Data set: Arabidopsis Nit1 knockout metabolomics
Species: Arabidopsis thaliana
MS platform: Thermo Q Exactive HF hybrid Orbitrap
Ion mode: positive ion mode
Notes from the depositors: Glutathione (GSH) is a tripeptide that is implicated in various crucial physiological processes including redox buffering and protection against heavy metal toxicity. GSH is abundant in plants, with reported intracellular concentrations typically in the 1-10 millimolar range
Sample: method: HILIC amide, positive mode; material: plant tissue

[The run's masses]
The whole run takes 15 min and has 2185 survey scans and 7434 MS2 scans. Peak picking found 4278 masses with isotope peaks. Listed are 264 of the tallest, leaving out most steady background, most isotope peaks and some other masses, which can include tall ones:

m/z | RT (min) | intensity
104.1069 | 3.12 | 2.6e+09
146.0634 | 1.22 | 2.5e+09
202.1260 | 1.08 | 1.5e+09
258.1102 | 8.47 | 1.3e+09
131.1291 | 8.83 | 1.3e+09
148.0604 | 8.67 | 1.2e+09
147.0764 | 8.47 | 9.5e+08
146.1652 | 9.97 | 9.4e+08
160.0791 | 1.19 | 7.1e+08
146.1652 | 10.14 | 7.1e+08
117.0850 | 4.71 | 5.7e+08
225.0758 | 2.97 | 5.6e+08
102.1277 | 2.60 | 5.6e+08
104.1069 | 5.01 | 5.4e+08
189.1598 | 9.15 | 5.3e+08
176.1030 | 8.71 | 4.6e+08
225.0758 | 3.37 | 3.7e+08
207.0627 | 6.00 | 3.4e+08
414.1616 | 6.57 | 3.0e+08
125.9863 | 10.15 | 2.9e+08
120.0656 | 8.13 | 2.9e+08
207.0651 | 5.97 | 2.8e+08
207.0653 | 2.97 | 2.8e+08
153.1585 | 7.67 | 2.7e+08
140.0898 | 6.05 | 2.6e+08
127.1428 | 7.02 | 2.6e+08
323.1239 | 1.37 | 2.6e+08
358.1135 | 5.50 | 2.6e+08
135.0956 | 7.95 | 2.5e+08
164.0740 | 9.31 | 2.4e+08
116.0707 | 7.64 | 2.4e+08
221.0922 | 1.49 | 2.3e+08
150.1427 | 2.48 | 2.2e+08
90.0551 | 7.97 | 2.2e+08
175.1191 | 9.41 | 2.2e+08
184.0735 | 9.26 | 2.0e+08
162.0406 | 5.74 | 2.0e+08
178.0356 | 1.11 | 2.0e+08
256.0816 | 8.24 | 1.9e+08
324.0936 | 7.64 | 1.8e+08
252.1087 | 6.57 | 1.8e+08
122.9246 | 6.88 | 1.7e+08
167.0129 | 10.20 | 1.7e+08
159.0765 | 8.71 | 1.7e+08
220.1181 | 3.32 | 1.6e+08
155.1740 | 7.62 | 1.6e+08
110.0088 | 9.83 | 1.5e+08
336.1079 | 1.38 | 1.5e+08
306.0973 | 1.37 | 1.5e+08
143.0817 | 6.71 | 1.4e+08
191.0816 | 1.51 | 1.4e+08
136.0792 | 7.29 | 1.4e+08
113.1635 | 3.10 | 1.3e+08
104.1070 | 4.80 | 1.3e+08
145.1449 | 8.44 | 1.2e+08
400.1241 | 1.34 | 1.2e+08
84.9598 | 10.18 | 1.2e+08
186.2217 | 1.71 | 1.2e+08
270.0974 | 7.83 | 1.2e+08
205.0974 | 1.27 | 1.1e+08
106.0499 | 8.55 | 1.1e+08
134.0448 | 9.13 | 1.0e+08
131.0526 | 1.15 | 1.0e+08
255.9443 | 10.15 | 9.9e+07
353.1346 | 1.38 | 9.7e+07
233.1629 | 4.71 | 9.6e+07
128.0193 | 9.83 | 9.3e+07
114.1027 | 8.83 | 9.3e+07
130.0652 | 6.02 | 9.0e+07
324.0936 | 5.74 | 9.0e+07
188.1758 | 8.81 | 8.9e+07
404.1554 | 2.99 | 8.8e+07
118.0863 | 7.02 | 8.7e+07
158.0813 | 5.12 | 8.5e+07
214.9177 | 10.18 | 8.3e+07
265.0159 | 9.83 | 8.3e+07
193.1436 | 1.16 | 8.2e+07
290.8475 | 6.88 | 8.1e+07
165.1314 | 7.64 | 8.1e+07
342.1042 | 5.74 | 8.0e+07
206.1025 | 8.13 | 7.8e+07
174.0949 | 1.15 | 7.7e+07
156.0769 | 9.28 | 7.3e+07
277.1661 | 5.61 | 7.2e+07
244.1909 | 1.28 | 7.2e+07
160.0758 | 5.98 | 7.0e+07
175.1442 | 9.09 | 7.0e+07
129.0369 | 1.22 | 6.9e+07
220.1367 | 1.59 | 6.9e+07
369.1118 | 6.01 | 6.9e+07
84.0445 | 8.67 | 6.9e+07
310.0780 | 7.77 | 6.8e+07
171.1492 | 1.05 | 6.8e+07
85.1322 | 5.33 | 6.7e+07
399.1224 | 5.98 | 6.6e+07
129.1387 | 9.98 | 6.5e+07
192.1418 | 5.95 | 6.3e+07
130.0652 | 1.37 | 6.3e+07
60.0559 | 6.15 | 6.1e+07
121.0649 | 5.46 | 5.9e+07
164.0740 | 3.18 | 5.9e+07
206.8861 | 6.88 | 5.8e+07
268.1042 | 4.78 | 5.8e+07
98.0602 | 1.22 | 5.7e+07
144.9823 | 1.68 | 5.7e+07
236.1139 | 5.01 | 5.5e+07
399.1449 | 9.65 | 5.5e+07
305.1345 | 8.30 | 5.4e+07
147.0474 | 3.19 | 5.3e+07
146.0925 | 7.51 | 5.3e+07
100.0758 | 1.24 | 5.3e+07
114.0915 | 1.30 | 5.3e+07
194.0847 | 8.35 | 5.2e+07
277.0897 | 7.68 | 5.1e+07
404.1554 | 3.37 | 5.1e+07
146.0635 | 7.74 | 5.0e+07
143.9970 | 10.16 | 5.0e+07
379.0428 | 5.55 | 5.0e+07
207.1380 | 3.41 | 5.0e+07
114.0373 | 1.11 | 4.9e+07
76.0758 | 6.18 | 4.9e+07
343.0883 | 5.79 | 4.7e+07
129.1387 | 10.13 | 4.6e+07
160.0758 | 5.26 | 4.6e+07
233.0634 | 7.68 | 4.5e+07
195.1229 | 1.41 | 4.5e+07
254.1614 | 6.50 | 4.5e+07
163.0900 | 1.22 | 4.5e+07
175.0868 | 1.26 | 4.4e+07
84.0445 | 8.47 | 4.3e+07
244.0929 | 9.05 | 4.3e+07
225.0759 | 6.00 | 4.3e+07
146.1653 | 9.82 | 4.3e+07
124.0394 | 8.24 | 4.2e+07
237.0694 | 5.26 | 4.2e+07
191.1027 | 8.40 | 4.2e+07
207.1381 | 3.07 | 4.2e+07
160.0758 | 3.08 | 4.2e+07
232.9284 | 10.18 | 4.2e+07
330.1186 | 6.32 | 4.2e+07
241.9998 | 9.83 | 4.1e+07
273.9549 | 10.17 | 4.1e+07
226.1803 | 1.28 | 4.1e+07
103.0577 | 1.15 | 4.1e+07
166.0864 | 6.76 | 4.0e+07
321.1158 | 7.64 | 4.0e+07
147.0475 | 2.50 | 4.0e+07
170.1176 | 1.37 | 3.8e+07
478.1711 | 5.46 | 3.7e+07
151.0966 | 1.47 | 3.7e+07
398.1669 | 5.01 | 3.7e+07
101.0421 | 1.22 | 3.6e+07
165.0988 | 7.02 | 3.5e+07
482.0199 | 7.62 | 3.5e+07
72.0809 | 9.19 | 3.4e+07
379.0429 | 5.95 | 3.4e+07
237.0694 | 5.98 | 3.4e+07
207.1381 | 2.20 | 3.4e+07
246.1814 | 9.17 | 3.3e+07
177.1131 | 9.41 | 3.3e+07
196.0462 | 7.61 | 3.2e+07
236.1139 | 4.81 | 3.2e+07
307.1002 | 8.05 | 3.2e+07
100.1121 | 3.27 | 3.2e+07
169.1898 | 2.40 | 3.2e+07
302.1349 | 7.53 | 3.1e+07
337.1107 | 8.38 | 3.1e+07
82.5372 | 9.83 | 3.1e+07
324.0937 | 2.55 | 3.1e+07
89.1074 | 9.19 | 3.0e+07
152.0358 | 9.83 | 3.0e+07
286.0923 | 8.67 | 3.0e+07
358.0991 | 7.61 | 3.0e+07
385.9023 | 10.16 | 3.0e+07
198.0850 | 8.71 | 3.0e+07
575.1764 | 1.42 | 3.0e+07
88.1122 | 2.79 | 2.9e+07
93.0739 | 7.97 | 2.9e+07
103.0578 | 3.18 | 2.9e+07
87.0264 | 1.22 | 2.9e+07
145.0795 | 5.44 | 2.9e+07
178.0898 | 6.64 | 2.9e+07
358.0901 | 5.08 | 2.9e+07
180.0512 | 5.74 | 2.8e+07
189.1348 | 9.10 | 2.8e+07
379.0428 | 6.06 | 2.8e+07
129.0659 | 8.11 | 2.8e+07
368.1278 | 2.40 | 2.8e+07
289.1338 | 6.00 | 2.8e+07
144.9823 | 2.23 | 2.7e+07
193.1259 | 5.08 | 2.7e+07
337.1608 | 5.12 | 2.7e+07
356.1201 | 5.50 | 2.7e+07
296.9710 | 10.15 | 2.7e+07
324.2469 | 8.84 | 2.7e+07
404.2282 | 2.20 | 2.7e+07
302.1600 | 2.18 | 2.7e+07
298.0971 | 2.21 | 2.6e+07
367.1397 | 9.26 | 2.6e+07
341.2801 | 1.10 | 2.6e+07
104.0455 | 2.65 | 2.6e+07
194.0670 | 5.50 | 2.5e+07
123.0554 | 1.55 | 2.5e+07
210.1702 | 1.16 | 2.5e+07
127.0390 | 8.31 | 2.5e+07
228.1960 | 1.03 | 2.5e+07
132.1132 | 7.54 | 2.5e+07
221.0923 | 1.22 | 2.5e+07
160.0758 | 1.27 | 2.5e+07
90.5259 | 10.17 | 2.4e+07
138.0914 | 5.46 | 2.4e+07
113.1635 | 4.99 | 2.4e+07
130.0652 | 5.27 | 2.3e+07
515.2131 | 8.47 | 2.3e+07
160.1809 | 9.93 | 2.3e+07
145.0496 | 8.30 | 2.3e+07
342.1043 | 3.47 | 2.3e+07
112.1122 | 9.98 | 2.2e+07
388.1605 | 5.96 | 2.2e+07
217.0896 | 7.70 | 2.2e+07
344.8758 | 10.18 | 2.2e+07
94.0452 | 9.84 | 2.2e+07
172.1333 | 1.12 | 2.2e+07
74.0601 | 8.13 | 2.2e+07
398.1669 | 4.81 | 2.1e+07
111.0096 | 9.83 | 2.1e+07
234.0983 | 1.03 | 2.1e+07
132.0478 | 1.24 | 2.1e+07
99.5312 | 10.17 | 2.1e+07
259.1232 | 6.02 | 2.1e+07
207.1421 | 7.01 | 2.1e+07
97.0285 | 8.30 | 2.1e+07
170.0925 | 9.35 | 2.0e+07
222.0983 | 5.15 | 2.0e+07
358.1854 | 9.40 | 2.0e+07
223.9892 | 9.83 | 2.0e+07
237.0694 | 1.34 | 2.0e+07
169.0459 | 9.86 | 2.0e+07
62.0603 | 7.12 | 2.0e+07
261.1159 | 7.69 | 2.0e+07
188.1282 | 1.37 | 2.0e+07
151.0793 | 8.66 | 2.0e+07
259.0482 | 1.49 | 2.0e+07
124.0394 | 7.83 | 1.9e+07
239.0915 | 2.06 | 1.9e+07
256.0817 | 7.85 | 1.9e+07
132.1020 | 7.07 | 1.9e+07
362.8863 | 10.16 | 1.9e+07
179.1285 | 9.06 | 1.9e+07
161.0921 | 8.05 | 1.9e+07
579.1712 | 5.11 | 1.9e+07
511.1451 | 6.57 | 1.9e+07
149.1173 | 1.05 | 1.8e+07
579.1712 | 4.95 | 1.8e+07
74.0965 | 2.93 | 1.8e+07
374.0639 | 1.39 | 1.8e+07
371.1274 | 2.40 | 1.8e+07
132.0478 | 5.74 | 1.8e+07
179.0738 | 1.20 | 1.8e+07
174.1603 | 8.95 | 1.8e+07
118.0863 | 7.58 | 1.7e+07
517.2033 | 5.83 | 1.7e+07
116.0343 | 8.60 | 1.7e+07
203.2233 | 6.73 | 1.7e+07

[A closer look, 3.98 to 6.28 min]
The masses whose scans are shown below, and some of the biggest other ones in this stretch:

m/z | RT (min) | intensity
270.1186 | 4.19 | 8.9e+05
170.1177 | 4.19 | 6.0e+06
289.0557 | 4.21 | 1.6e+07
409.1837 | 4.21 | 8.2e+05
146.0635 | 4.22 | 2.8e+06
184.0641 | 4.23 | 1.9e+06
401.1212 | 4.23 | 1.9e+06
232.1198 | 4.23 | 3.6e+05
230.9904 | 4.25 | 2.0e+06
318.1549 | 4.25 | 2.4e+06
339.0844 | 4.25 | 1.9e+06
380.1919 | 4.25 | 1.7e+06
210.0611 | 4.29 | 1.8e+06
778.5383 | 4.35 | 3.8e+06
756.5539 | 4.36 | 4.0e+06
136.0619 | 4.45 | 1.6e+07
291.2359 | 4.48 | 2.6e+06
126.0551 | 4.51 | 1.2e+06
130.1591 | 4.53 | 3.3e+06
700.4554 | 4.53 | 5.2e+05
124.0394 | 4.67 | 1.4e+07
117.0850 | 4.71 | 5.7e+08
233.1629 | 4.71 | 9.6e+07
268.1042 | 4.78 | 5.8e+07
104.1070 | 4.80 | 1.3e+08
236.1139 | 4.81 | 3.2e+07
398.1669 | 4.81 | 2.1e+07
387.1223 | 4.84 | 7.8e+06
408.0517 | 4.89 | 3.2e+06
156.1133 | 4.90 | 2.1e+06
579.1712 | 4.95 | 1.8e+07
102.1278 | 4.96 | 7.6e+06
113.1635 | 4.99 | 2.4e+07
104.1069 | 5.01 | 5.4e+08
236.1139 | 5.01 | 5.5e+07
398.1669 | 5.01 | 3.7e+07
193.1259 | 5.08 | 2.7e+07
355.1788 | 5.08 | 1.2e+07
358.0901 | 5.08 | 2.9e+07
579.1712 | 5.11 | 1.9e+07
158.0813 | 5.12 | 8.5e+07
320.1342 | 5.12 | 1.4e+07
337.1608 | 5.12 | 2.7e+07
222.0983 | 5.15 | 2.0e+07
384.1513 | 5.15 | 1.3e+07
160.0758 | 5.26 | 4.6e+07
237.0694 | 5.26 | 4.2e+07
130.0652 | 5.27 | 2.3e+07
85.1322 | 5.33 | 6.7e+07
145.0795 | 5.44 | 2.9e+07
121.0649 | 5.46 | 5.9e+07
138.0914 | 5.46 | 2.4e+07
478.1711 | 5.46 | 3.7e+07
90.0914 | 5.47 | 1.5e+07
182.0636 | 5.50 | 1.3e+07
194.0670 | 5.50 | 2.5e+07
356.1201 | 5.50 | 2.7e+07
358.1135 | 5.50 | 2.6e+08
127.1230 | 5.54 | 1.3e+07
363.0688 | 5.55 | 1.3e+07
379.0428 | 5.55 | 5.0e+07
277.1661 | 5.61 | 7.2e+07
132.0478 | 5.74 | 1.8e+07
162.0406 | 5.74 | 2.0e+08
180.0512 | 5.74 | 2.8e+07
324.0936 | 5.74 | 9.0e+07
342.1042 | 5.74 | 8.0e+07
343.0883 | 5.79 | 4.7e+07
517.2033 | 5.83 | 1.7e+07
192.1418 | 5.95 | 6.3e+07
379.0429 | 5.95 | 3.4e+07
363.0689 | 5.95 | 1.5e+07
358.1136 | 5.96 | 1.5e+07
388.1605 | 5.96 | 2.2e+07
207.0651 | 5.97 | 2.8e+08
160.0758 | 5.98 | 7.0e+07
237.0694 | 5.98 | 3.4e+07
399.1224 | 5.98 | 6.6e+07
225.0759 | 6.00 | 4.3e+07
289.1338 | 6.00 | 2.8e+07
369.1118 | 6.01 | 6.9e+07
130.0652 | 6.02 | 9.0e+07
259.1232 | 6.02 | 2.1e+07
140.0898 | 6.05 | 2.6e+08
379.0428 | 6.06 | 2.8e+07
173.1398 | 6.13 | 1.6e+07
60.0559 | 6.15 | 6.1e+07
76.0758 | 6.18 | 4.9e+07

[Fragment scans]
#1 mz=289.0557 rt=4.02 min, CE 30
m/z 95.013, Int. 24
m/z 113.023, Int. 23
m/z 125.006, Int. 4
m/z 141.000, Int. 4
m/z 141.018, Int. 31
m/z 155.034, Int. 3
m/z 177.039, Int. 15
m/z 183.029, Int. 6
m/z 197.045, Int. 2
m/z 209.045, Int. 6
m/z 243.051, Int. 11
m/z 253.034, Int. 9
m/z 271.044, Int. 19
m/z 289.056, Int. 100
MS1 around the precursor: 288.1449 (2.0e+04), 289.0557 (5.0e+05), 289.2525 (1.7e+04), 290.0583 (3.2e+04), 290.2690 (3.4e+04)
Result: Likely formula C11H12O9 ([M+H]+, ion C11H13O9+). Confidence 0.70.
Annotated peaks: 289.056 = C11H13O9+ (precursor); 271.044 = C11H11O8+ loss of H2O; 253.034 = C11H9O7+ loss of 2 H2O; 209.045 = C10H9O5+ loss of CH4O4; 197.045 = C9H9O5+ loss of C2H4O4; 183.029 = C8H7O5+; 177.039 = C6H9O6+; 155.034 = C7H7O4+; 141.018 = C6H5O4+; 113.023 = C5H5O3+; 95.013 = C5H3O2+

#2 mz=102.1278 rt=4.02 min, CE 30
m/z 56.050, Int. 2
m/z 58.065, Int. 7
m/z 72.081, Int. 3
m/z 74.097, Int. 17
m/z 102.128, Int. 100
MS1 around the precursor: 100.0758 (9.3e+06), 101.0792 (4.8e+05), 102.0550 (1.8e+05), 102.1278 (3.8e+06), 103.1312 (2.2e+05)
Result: Likely formula C6H15N ([M+H]+, ion C6H16N+). Confidence 0.92. Likely class: Organonitrogen compounds.
Annotated peaks: 102.128 = C6H16N+ (precursor); 74.097 = C4H12N+ loss of C2H4; 72.081 = C4H10N+ loss of C2H6; 58.065 = C3H8N+ loss of C3H8
Possible structures for C6H15N [M+H]+ (probability): 45% Triethylamine, CCN(CC)CC; 55% none of these

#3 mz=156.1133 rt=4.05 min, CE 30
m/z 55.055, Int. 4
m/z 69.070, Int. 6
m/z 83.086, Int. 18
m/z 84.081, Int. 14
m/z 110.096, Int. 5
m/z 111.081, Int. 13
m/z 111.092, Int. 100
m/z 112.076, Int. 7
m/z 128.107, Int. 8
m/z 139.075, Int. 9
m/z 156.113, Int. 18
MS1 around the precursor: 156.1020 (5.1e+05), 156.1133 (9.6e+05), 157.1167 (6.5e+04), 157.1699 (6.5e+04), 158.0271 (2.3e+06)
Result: Likely formula C7H13N3O ([M+H]+, ion C7H14N3O+). Confidence 0.71.
Annotated peaks: 156.113 = C7H14N3O+ (precursor); 112.076 = C6H10NO+ loss of CH4N2; 111.092 = C6H11N2+ loss of CH3NO; 84.081 = C5H10N+ loss of C2H4N2O; 83.086 = C6H11+ loss of CH3N3O; 69.070 = C5H9+ loss of C2H5N3O; 55.055 = C4H7+

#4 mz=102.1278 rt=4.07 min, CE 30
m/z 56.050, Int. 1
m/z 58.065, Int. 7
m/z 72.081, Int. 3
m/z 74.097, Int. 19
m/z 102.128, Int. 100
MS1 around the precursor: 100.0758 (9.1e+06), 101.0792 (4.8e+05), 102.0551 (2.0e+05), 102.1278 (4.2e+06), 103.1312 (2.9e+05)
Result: Likely formula C6H15N ([M+H]+, ion C6H16N+). Confidence 0.92.
Annotated peaks: 102.128 = C6H16N+ (precursor); 74.097 = C4H12N+ loss of C2H4; 72.081 = C4H10N+ loss of C2H6; 58.065 = C3H8N+ loss of C3H8
Possible structures for C6H15N [M+H]+ (probability): 45% Triethylamine, CCN(CC)CC; 55% none of these

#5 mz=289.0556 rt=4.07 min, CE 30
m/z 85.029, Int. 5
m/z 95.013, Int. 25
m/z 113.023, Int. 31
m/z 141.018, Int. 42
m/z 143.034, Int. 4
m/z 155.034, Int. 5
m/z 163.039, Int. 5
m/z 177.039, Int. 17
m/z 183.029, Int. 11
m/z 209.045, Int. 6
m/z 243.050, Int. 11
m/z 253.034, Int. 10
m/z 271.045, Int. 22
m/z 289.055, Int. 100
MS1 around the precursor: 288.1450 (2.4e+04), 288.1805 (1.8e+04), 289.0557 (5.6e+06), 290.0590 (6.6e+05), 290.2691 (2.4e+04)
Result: Likely formula C11H12O9 ([M+H]+, ion C11H13O9+). Confidence 0.72.
Annotated peaks: 289.055 = C11H13O9+ (precursor); 271.045 = C11H11O8+ loss of H2O; 253.034 = C11H9O7+ loss of 2 H2O; 243.050 = C10H11O7+ loss of CH2O2; 209.045 = C10H9O5+ loss of CH4O4; 183.029 = C8H7O5+; 177.039 = C6H9O6+; 163.039 = C9H7O3+; 155.034 = C7H7O4+; 143.034 = C6H7O4+; 141.018 = C6H5O4+; 113.023 = C5H5O3+; 95.013 = C5H3O2+; 85.029 = C4H5O2+

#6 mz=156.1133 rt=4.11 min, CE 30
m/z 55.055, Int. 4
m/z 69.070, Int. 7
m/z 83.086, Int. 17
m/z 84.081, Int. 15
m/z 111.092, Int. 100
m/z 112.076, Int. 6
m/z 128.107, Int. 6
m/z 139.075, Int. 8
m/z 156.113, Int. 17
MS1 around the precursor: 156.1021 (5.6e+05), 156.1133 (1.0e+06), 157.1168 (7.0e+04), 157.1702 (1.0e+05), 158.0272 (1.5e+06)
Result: Likely formula C7H13N3O ([M+H]+, ion C7H14N3O+). Confidence 0.71. Likely class: Carboxylic acids and derivatives.
Annotated peaks: 156.113 = C7H14N3O+ (precursor); 112.076 = C6H10NO+ loss of CH4N2; 111.092 = C6H11N2+ loss of CH3NO; 84.081 = C5H10N+ loss of C2H4N2O; 83.086 = C6H11+ loss of CH3N3O; 69.070 = C5H9+ loss of C2H5N3O; 55.055 = C4H7+

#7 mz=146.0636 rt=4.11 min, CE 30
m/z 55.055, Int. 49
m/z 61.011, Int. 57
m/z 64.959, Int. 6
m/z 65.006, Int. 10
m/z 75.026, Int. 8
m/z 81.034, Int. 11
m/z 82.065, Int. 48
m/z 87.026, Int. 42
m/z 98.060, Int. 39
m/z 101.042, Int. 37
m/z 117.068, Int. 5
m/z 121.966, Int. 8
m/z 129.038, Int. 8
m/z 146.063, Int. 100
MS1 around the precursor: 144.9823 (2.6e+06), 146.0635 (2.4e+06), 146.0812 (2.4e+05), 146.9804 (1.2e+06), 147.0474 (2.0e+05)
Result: Composition C6H12NOS+; not identified further. Confidence 1.00.
Annotated peaks: 146.063 = C6H12NOS+ (precursor); 129.038 = C6H9OS+ loss of NH3; 101.042 = C5H9S+ loss of CH3NO; 98.060 = C5H8NO+ loss of CH4S; 87.026 = C4H7S+ loss of C2H5NO; 82.065 = C5H8N+ loss of CH4OS; 81.034 = C5H5O+; 75.026 = C3H7S+ loss of C3H5NO; 65.006 = CH5OS+ loss of C5H7N; 61.011 = C2H5S+ loss of C4H7NO; 55.055 = C4H7+ loss of C2H5NOS

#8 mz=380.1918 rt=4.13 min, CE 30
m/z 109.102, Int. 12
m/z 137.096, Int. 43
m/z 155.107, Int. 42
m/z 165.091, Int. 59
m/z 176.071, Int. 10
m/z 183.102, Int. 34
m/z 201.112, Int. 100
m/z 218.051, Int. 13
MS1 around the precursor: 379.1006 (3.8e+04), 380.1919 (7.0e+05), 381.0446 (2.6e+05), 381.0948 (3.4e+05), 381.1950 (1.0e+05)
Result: Likely formula C16H26O9 ([M+NH4]+, ion C16H30NO9+). Confidence 0.99.
Annotated peaks: 218.051 = C4H12NO9+; 201.112 = C10H17O4+; 183.102 = C10H15O3+; 176.071 = C10H10NO2+; 165.091 = C10H13O2+; 155.107 = C9H15O2+; 137.096 = C9H13O+; 109.102 = C8H13+

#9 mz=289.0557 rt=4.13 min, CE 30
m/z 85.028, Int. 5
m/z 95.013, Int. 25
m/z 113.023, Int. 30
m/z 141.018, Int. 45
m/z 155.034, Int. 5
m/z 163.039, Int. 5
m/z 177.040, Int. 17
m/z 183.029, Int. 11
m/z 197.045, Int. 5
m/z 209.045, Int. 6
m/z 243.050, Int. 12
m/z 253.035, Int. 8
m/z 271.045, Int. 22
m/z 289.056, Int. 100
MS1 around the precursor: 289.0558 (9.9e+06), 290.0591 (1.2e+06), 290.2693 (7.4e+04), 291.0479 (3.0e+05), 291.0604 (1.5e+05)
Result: Likely formula C11H12O9 ([M+H]+, ion C11H13O9+). Confidence 0.72.
Annotated peaks: 289.056 = C11H13O9+ (precursor); 271.045 = C11H11O8+ loss of H2O; 253.035 = C11H9O7+ loss of 2 H2O; 243.050 = C10H11O7+ loss of CH2O2; 209.045 = C10H9O5+ loss of CH4O4; 197.045 = C9H9O5+ loss of C2H4O4; 183.029 = C8H7O5+; 177.040 = C6H9O6+; 163.039 = C9H7O3+; 155.034 = C7H7O4+; 141.018 = C6H5O4+; 113.023 = C5H5O3+; 95.013 = C5H3O2+; 85.028 = C4H5O2+

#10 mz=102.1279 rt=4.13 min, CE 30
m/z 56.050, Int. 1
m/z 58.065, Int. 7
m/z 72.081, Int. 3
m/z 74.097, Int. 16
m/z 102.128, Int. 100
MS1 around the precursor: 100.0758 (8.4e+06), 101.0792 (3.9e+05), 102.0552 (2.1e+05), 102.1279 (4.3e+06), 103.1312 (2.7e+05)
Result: Likely formula C6H15N ([M+H]+, ion C6H16N+). Confidence 0.92.
Annotated peaks: 102.128 = C6H16N+ (precursor); 74.097 = C4H12N+ loss of C2H4; 72.081 = C4H10N+ loss of C2H6; 58.065 = C3H8N+ loss of C3H8
Possible structures for C6H15N [M+H]+ (probability): 45% Triethylamine, CCN(CC)CC; 55% none of these

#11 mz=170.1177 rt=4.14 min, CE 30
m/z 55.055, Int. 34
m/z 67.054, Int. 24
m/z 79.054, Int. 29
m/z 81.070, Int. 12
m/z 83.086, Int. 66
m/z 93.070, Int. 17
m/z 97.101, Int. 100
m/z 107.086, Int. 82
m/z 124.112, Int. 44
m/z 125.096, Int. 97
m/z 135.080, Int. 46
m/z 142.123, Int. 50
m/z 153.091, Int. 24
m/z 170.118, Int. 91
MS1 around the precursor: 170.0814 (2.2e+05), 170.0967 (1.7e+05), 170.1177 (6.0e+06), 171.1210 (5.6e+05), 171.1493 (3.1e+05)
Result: Composition C9H16NO2+; not identified further. Confidence 1.00.
Annotated peaks: 170.118 = C9H16NO2+ (precursor); 153.091 = C9H13O2+ loss of NH3; 142.123 = C8H16NO+ loss of CO; 135.080 = C9H11O+ loss of H2O + NH3; 125.096 = C8H13O+ loss of CH3NO; 124.112 = C8H14N+ loss of CH2O2; 107.086 = C8H11+ loss of CH5NO2; 97.101 = C7H13+ loss of C2H3NO2; 93.070 = C7H9+ loss of C2H7NO2; 83.086 = C6H11+ loss of C3H5NO2; 81.070 = C6H9+ loss of C3H7NO2; 79.054 = C6H7+ loss of C3H9NO2; 67.054 = C5H7+; 55.055 = C4H7+

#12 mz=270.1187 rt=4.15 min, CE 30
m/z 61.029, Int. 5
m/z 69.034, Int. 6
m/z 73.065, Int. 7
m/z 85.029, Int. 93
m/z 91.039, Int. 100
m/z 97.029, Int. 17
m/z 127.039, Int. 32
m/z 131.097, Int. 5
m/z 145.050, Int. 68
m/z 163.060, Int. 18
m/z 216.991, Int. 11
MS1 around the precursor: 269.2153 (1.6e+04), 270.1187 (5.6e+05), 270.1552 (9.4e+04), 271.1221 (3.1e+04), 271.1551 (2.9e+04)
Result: Likely formula C9H16O8 ([M+NH4]+, ion C9H20NO8+). Confidence 0.99.
Annotated peaks: 163.060 = C6H11O5+; 145.050 = C6H9O4+; 127.039 = C6H7O3+; 97.029 = C5H5O2+; 91.039 = C3H7O3+; 85.029 = C4H5O2+; 73.065 = C4H9O+; 69.034 = C4H5O+; 61.029 = C2H5O2+

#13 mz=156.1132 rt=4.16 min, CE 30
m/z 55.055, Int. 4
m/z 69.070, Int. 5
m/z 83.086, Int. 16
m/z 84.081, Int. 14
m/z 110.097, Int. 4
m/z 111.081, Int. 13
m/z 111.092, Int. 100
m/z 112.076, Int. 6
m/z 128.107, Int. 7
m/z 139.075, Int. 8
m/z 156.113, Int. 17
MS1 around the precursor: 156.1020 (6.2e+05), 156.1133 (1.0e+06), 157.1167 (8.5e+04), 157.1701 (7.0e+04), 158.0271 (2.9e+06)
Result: Composition C7H14N3O+; not identified further. Confidence 0.98. Likely class: Carboxylic acids and derivatives.
Annotated peaks: 156.113 = C7H14N3O+ (precursor); 112.076 = C6H10NO+ loss of CH4N2; 111.092 = C6H11N2+ loss of CH3NO; 84.081 = C5H10N+ loss of C2H4N2O; 83.086 = C6H11+ loss of CH3N3O; 69.070 = C5H9+ loss of C2H5N3O; 55.055 = C4H7+

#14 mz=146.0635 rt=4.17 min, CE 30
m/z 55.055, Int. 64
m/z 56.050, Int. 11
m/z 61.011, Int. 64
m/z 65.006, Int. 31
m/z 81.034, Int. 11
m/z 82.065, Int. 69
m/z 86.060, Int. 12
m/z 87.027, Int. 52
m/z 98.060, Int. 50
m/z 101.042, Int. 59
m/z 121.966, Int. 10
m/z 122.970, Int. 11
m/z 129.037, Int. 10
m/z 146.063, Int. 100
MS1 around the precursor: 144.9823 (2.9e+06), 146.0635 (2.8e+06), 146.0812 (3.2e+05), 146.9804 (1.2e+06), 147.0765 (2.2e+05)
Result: Composition C6H12NOS+; not identified further. Confidence 1.00. Likely class: Sulfoxides.
Annotated peaks: 146.063 = C6H12NOS+ (precursor); 129.037 = C6H9OS+ loss of NH3; 101.042 = C5H9S+ loss of CH3NO; 98.060 = C5H8NO+ loss of CH4S; 87.027 = C4H7S+ loss of C2H5NO; 86.060 = C4H8NO+ loss of C2H4S; 82.065 = C5H8N+ loss of CH4OS; 81.034 = C5H5O+; 65.006 = CH5OS+ loss of C5H7N; 61.011 = C2H5S+ loss of C4H7NO; 56.050 = C3H6N+ loss of C3H6OS; 55.055 = C4H7+ loss of C2H5NOS

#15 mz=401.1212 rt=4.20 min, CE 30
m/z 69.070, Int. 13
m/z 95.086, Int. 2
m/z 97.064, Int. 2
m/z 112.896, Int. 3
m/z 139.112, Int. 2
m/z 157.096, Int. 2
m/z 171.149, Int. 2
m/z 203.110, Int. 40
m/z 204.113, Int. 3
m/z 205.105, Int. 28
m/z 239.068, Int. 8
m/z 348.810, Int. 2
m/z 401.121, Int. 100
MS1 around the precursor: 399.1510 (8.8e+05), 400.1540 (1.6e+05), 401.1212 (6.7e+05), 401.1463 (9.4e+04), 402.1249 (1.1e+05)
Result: Elutes with scan 8, and the two masses fit one molecule, C16H26O9, as [M+NH4]+ there and [M+K]+ here. From this scan alone: Best ion formula, uncertain: C19H22NaO8+. This scan alone may not settle the call.

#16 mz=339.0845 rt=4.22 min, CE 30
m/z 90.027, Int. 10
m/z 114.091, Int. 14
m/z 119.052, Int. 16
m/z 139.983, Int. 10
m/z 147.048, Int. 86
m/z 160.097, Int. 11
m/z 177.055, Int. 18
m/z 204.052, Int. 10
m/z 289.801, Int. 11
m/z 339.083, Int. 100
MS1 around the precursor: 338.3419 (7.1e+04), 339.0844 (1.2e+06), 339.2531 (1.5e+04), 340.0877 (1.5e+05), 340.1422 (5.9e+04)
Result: Composition C14H20KO7+; not identified further. This ion alone may not settle the call. Much of the strong signal is not assigned to this ion.

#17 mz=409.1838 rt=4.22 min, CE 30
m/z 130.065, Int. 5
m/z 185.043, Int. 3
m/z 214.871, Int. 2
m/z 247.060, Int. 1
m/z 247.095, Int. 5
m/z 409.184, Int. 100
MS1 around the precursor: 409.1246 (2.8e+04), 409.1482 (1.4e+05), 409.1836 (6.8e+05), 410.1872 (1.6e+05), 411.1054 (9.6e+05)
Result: Best ion formula, uncertain: C19H30NaO8+. This scan alone may not settle the call.

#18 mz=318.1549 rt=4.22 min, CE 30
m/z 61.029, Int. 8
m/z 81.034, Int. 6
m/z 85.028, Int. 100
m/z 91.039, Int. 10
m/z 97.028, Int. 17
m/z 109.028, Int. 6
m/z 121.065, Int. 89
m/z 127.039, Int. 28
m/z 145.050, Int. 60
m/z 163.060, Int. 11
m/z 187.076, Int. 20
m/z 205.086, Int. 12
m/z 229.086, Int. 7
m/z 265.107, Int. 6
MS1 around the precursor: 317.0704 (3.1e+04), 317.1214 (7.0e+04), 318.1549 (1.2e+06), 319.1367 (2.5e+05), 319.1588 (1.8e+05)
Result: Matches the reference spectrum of Salidroside. Formula C14H20O7, ion [M+NH4]+, structure OCC1OC(OCCc2ccc(O)cc2)C(O)C(O)C1O. Ambiguous: 2-[4-(2-hydroxyethyl)phenoxy]-6-(hydroxymethyl)oxane-3,4,5-triol (OCCc1ccc(OC2OC(CO)C(O)C(O)C2O)cc1) fits too.
Annotated peaks: 229.086 = C14H13O3+; 205.086 = C12H13O3+; 187.076 = C12H11O2+; 163.060 = C6H11O5+; 145.050 = C6H9O4+; 127.039 = C6H7O3+; 121.065 = C8H9O+; 109.028 = C6H5O2+; 97.028 = C5H5O2+; 91.039 = C3H7O3+; 85.028 = C4H5O2+; 81.034 = C5H5O+; 61.029 = C2H5O2+

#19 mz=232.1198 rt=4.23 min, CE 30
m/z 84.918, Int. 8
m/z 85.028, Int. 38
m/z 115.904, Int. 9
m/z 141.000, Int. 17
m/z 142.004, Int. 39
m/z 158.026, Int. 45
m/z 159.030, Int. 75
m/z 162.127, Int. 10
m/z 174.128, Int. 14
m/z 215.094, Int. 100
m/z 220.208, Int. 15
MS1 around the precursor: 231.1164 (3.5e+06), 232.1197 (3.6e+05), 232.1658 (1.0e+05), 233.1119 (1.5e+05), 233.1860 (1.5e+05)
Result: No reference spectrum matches. No formula scored well. Losses from the precursor: NH3 to 215.094. Low-mass fragments fit 174.128 C12H16N+, 85.028 C4H5O2+.

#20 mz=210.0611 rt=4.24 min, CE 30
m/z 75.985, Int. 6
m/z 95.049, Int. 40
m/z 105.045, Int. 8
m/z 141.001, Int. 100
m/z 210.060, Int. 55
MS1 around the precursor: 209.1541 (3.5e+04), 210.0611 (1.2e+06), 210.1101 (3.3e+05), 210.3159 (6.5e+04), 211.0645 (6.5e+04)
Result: Best ion formula, uncertain: C6H12NO7+. This scan alone may not settle the call.

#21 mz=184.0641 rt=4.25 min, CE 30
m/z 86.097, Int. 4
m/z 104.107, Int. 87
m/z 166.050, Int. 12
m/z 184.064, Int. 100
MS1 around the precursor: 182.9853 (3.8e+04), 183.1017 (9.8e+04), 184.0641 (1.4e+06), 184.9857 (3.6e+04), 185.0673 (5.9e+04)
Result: Best ion formula, uncertain: C5H14NO4S+. Confidence 0.67. Likely class: Organic sulfuric acids and derivatives.
Annotated peaks: 184.064 = C5H14NO4S+ (precursor); 104.107 = C5H14NO+ loss of SO3; 86.097 = C5H12N+ loss of H2O4S
Possible structures for C5H13NO4S [M+H]+ (probability): 27% choline sulfate, C[N+](C)(C)CCOS(=O)(=O)[O-]; 9% CCCNCCOS(=O)(=O)O (in silico); 64% none of these

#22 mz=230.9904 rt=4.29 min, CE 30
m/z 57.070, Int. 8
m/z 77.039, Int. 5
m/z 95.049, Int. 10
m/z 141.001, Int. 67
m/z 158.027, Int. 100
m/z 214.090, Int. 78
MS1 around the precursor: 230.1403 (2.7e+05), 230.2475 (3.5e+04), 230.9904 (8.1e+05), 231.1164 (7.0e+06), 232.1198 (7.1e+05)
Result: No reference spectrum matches. No formula scored well. The spectrum may be mixed.

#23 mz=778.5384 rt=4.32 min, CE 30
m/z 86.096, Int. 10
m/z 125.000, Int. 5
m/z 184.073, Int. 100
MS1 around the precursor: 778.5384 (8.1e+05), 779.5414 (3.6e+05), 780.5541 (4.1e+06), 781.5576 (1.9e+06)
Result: Best ion formula, uncertain: C42H78NNaO8P+. This ion alone may not settle the call. Confidence 0.77.
Annotated peaks: 86.096 = C5H12N+

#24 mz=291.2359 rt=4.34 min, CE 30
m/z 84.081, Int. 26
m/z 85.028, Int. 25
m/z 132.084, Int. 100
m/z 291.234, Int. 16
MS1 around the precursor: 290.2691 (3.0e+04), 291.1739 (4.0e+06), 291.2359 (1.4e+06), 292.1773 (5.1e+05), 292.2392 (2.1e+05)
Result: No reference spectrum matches. No formula scored well. Low-mass fragments fit 85.028 C4H5O2+, 84.081 C5H10N+. Possible markers: 84.081 (lysine or pipecolate immonium). The spectrum may be mixed.

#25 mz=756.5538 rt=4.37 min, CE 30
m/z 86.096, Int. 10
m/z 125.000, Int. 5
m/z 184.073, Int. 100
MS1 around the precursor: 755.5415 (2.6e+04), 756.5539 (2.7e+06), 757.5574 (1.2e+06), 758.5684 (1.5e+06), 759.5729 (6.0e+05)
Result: [M+H]+ of PC 34:3, C42H78NO8P (rule-based lipid annotation). Only the total of carbons and double bonds is known.
Annotated peaks: 184.073 = C5H15NO4P+; 125.000 = C2H6O4P+; 86.096 = C5H12N+

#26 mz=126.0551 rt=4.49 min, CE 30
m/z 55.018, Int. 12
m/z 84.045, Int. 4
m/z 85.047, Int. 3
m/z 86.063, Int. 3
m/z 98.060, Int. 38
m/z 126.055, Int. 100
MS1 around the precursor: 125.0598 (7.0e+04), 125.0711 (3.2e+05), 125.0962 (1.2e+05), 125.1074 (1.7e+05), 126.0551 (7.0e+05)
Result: Likely formula C6H7NO2 ([M+H]+, ion C6H8NO2+). Confidence 0.86.
Annotated peaks: 126.055 = C6H8NO2+ (precursor); 98.060 = C5H8NO+ loss of CO; 84.045 = C4H6NO+ loss of C2H2O; 55.018 = C3H3O+ loss of C3H5NO

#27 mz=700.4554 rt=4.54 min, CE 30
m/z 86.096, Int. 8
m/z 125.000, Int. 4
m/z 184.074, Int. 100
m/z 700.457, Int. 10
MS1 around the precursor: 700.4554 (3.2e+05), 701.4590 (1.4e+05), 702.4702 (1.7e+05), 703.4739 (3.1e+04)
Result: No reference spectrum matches. Tentative formulas, best first: C42H63NNaO6+, score 0.09. Low-mass fragments fit 86.096 C5H12N+.

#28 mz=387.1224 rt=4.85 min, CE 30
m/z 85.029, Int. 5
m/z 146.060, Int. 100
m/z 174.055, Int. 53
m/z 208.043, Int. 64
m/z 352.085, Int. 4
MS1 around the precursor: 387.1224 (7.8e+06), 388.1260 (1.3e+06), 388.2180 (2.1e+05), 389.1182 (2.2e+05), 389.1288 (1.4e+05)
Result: Likely formula C16H19NO7S ([M+NH4]+, ion C16H23N2O7S+). Confidence 0.99.
Annotated peaks: 352.085 = C16H18NO6S+ loss of H2O + NH3; 208.043 = C10H10NO2S+; 174.055 = C10H8NO2+; 146.060 = C9H8NO+; 85.029 = C4H5O2+

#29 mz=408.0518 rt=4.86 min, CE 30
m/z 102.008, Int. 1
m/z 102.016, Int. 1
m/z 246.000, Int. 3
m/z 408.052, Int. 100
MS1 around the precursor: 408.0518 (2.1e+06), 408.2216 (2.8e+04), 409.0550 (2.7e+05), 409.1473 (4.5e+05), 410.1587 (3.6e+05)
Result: Composition C16H19KNO7S+; not identified further. This ion alone may not settle the call.

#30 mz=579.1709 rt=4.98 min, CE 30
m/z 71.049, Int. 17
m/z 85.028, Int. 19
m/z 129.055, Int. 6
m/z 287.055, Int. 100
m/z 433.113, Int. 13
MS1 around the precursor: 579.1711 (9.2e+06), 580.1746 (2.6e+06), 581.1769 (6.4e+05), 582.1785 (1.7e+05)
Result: Level 2: Kaempferitrin | C27H30O14 | [M+H]+ | CC1OC(Oc2cc(O)c3c(=O)c(OC4OC(C)C(O)C(O)C4O)c(-c4ccc(O)cc4)oc3c2)C(O)C(O)C1O A positional isomer or stereoisomer could give the same spectrum.
Annotated peaks: 433.113 = C21H21O10+; 287.055 = C15H11O6+; 129.055 = C6H9O3+; 85.028 = C4H5O2+; 71.049 = C4H7O+

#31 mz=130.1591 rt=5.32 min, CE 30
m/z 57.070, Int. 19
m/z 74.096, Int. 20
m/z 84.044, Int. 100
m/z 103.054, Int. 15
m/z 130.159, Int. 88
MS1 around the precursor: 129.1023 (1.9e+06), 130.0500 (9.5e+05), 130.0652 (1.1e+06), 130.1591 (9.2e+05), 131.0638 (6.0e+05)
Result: Composition C8H20N+; not identified further. The spectrum may be mixed.

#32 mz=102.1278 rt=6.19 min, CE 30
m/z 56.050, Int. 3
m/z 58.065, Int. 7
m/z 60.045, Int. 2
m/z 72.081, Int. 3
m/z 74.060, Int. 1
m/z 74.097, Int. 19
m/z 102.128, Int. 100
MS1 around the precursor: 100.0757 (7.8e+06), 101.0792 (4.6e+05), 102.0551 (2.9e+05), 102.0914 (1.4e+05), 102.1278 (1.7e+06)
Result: Likely formula C6H15N ([M+H]+, ion C6H16N+). Confidence 0.92.
Annotated peaks: 102.128 = C6H16N+ (precursor); 74.097 = C4H12N+ loss of C2H4; 72.081 = C4H10N+ loss of C2H6; 58.065 = C3H8N+ loss of C3H8
Possible structures for C6H15N [M+H]+ (probability): 45% Triethylamine, CCN(CC)CC; 55% none of these

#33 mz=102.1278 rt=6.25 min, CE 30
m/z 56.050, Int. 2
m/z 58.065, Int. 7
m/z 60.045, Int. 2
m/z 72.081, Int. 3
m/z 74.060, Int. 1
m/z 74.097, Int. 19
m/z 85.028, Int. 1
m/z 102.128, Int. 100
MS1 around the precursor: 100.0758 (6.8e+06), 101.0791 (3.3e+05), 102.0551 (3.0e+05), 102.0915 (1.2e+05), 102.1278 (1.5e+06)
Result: Likely formula C6H15N ([M+H]+, ion C6H16N+). Confidence 0.91.
Annotated peaks: 102.128 = C6H16N+ (precursor); 74.097 = C4H12N+ loss of C2H4; 72.081 = C4H10N+ loss of C2H6; 58.065 = C3H8N+ loss of C3H8
Possible structures for C6H15N [M+H]+ (probability): 45% Triethylamine, CCN(CC)CC; 55% none of these

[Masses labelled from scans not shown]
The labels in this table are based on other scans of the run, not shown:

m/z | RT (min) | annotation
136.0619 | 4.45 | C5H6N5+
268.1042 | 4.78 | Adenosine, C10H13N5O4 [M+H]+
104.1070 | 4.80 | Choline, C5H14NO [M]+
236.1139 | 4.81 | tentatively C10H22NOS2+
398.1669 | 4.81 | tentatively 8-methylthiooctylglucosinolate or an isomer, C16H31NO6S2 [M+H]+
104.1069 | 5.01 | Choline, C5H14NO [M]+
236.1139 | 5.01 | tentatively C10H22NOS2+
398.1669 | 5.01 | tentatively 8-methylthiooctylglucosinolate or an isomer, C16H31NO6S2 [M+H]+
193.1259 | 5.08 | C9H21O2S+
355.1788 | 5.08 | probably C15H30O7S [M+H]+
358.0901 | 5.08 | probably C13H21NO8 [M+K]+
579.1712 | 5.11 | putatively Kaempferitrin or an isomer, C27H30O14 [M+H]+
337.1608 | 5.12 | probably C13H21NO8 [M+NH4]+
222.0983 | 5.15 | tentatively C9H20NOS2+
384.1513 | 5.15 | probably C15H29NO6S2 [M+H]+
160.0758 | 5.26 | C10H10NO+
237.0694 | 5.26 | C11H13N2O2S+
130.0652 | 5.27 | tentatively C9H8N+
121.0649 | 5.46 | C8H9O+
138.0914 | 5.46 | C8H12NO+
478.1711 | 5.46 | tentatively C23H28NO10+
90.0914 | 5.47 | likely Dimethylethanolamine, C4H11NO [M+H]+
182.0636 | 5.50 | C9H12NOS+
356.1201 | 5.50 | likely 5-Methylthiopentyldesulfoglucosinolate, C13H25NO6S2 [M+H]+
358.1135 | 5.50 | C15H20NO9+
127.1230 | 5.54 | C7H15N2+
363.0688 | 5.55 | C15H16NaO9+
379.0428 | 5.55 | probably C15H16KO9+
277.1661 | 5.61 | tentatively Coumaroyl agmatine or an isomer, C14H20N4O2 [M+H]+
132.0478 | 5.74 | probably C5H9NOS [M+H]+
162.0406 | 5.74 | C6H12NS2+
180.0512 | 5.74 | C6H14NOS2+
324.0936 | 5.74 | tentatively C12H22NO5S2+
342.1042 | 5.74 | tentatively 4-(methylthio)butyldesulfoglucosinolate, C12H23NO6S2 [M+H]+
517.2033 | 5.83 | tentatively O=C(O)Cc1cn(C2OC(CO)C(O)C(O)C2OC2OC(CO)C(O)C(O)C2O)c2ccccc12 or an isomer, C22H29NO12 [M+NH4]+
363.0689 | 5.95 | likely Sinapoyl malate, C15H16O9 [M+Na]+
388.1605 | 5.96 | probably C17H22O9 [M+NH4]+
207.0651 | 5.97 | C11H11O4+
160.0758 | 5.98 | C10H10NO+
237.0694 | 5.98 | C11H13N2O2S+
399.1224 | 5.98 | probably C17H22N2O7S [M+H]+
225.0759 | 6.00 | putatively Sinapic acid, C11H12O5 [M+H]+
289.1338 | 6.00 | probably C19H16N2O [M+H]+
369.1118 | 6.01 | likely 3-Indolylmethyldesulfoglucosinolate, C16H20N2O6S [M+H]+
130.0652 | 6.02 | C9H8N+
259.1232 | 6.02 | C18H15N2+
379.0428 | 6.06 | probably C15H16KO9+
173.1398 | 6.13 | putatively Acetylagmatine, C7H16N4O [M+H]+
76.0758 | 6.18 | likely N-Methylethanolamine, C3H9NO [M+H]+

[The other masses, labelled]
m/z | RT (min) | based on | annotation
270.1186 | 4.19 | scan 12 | probably C9H16O8 [M+NH4]+
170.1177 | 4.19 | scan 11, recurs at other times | C9H16NO2+ (perhaps background, or a peak's tail)
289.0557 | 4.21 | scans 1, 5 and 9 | probably C11H12O9 [M+H]+
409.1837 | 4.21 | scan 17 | tentatively C19H30NaO8+
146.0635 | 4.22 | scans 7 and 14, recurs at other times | C6H12NOS+ (perhaps background, or a peak's tail)
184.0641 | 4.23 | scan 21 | tentatively C5H14NO4S+
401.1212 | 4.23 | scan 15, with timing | tentatively C19H22NaO8+, though it may just be [M+K]+ of the molecule that gives 380.1919 (C16H26O9)
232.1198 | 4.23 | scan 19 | not assigned
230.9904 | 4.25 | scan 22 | not assigned
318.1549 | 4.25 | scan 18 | putatively Salidroside or an isomer, C14H20O7 [M+NH4]+
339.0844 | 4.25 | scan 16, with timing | probably [M+K]+ of the molecule that gives 318.1549 (putatively Salidroside or an isomer)
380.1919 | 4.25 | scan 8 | probably C16H26O9 [M+NH4]+
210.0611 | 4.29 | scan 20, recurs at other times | tentatively C6H12NO7+ (perhaps background, or a peak's tail)
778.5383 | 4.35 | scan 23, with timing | probably [M+Na]+ of the molecule that gives 756.5539 (PC 34:3)
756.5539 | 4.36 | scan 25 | PC 34:3, C42H78NO8P [M+H]+
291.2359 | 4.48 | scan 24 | not assigned
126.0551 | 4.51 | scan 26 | probably C6H7NO2 [M+H]+
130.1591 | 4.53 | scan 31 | probably C8H20N+ (the spectrum may be mixed)
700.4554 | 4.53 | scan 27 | not assigned
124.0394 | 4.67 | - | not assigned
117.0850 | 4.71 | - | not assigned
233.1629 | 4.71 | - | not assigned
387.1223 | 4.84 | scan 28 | probably C16H19NO7S [M+NH4]+
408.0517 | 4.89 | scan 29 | probably C16H19KNO7S+
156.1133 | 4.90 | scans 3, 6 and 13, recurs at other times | probably C7H13N3O [M+H]+ (perhaps background, or a peak's tail)
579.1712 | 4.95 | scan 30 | putatively Kaempferitrin or an isomer, C27H30O14 [M+H]+
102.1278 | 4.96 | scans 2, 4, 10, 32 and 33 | probably C6H15N [M+H]+
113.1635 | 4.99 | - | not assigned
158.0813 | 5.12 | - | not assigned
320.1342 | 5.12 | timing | probably [M+H]+ of the molecule that gives 337.1608 (C13H21NO8)
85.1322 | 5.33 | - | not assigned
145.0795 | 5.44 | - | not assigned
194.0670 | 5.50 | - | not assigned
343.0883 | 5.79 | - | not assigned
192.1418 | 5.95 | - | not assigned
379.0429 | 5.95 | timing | probably [M+K]+ of the molecule that gives 363.0689 (likely Sinapoyl malate)
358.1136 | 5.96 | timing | probably [M+NH4]+ of the molecule that gives 363.0689 (likely Sinapoyl malate)
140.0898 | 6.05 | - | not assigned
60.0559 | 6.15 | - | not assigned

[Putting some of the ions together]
- At 4.25 min, 2 masses probably come from one molecule, putatively Salidroside or an isomer (C14H20O7): 318.1549 [M+NH4]+ and 339.0844 [M+K]+.
- At 4.36 min, 2 masses probably come from one molecule, PC 34:3 (C42H78NO8P): 756.5539 [M+H]+ and 778.5383 [M+Na]+.
- At 5.12 min, 2 masses probably come from one molecule, C13H21NO8: 337.1608 [M+NH4]+ and 320.1342 [M+H]+.
- At 5.95 min, 3 masses probably come from one molecule, likely Sinapoyl malate (C15H16O9): 363.0689 [M+Na]+, 358.1136 [M+NH4]+ and 379.0429 [M+K]+.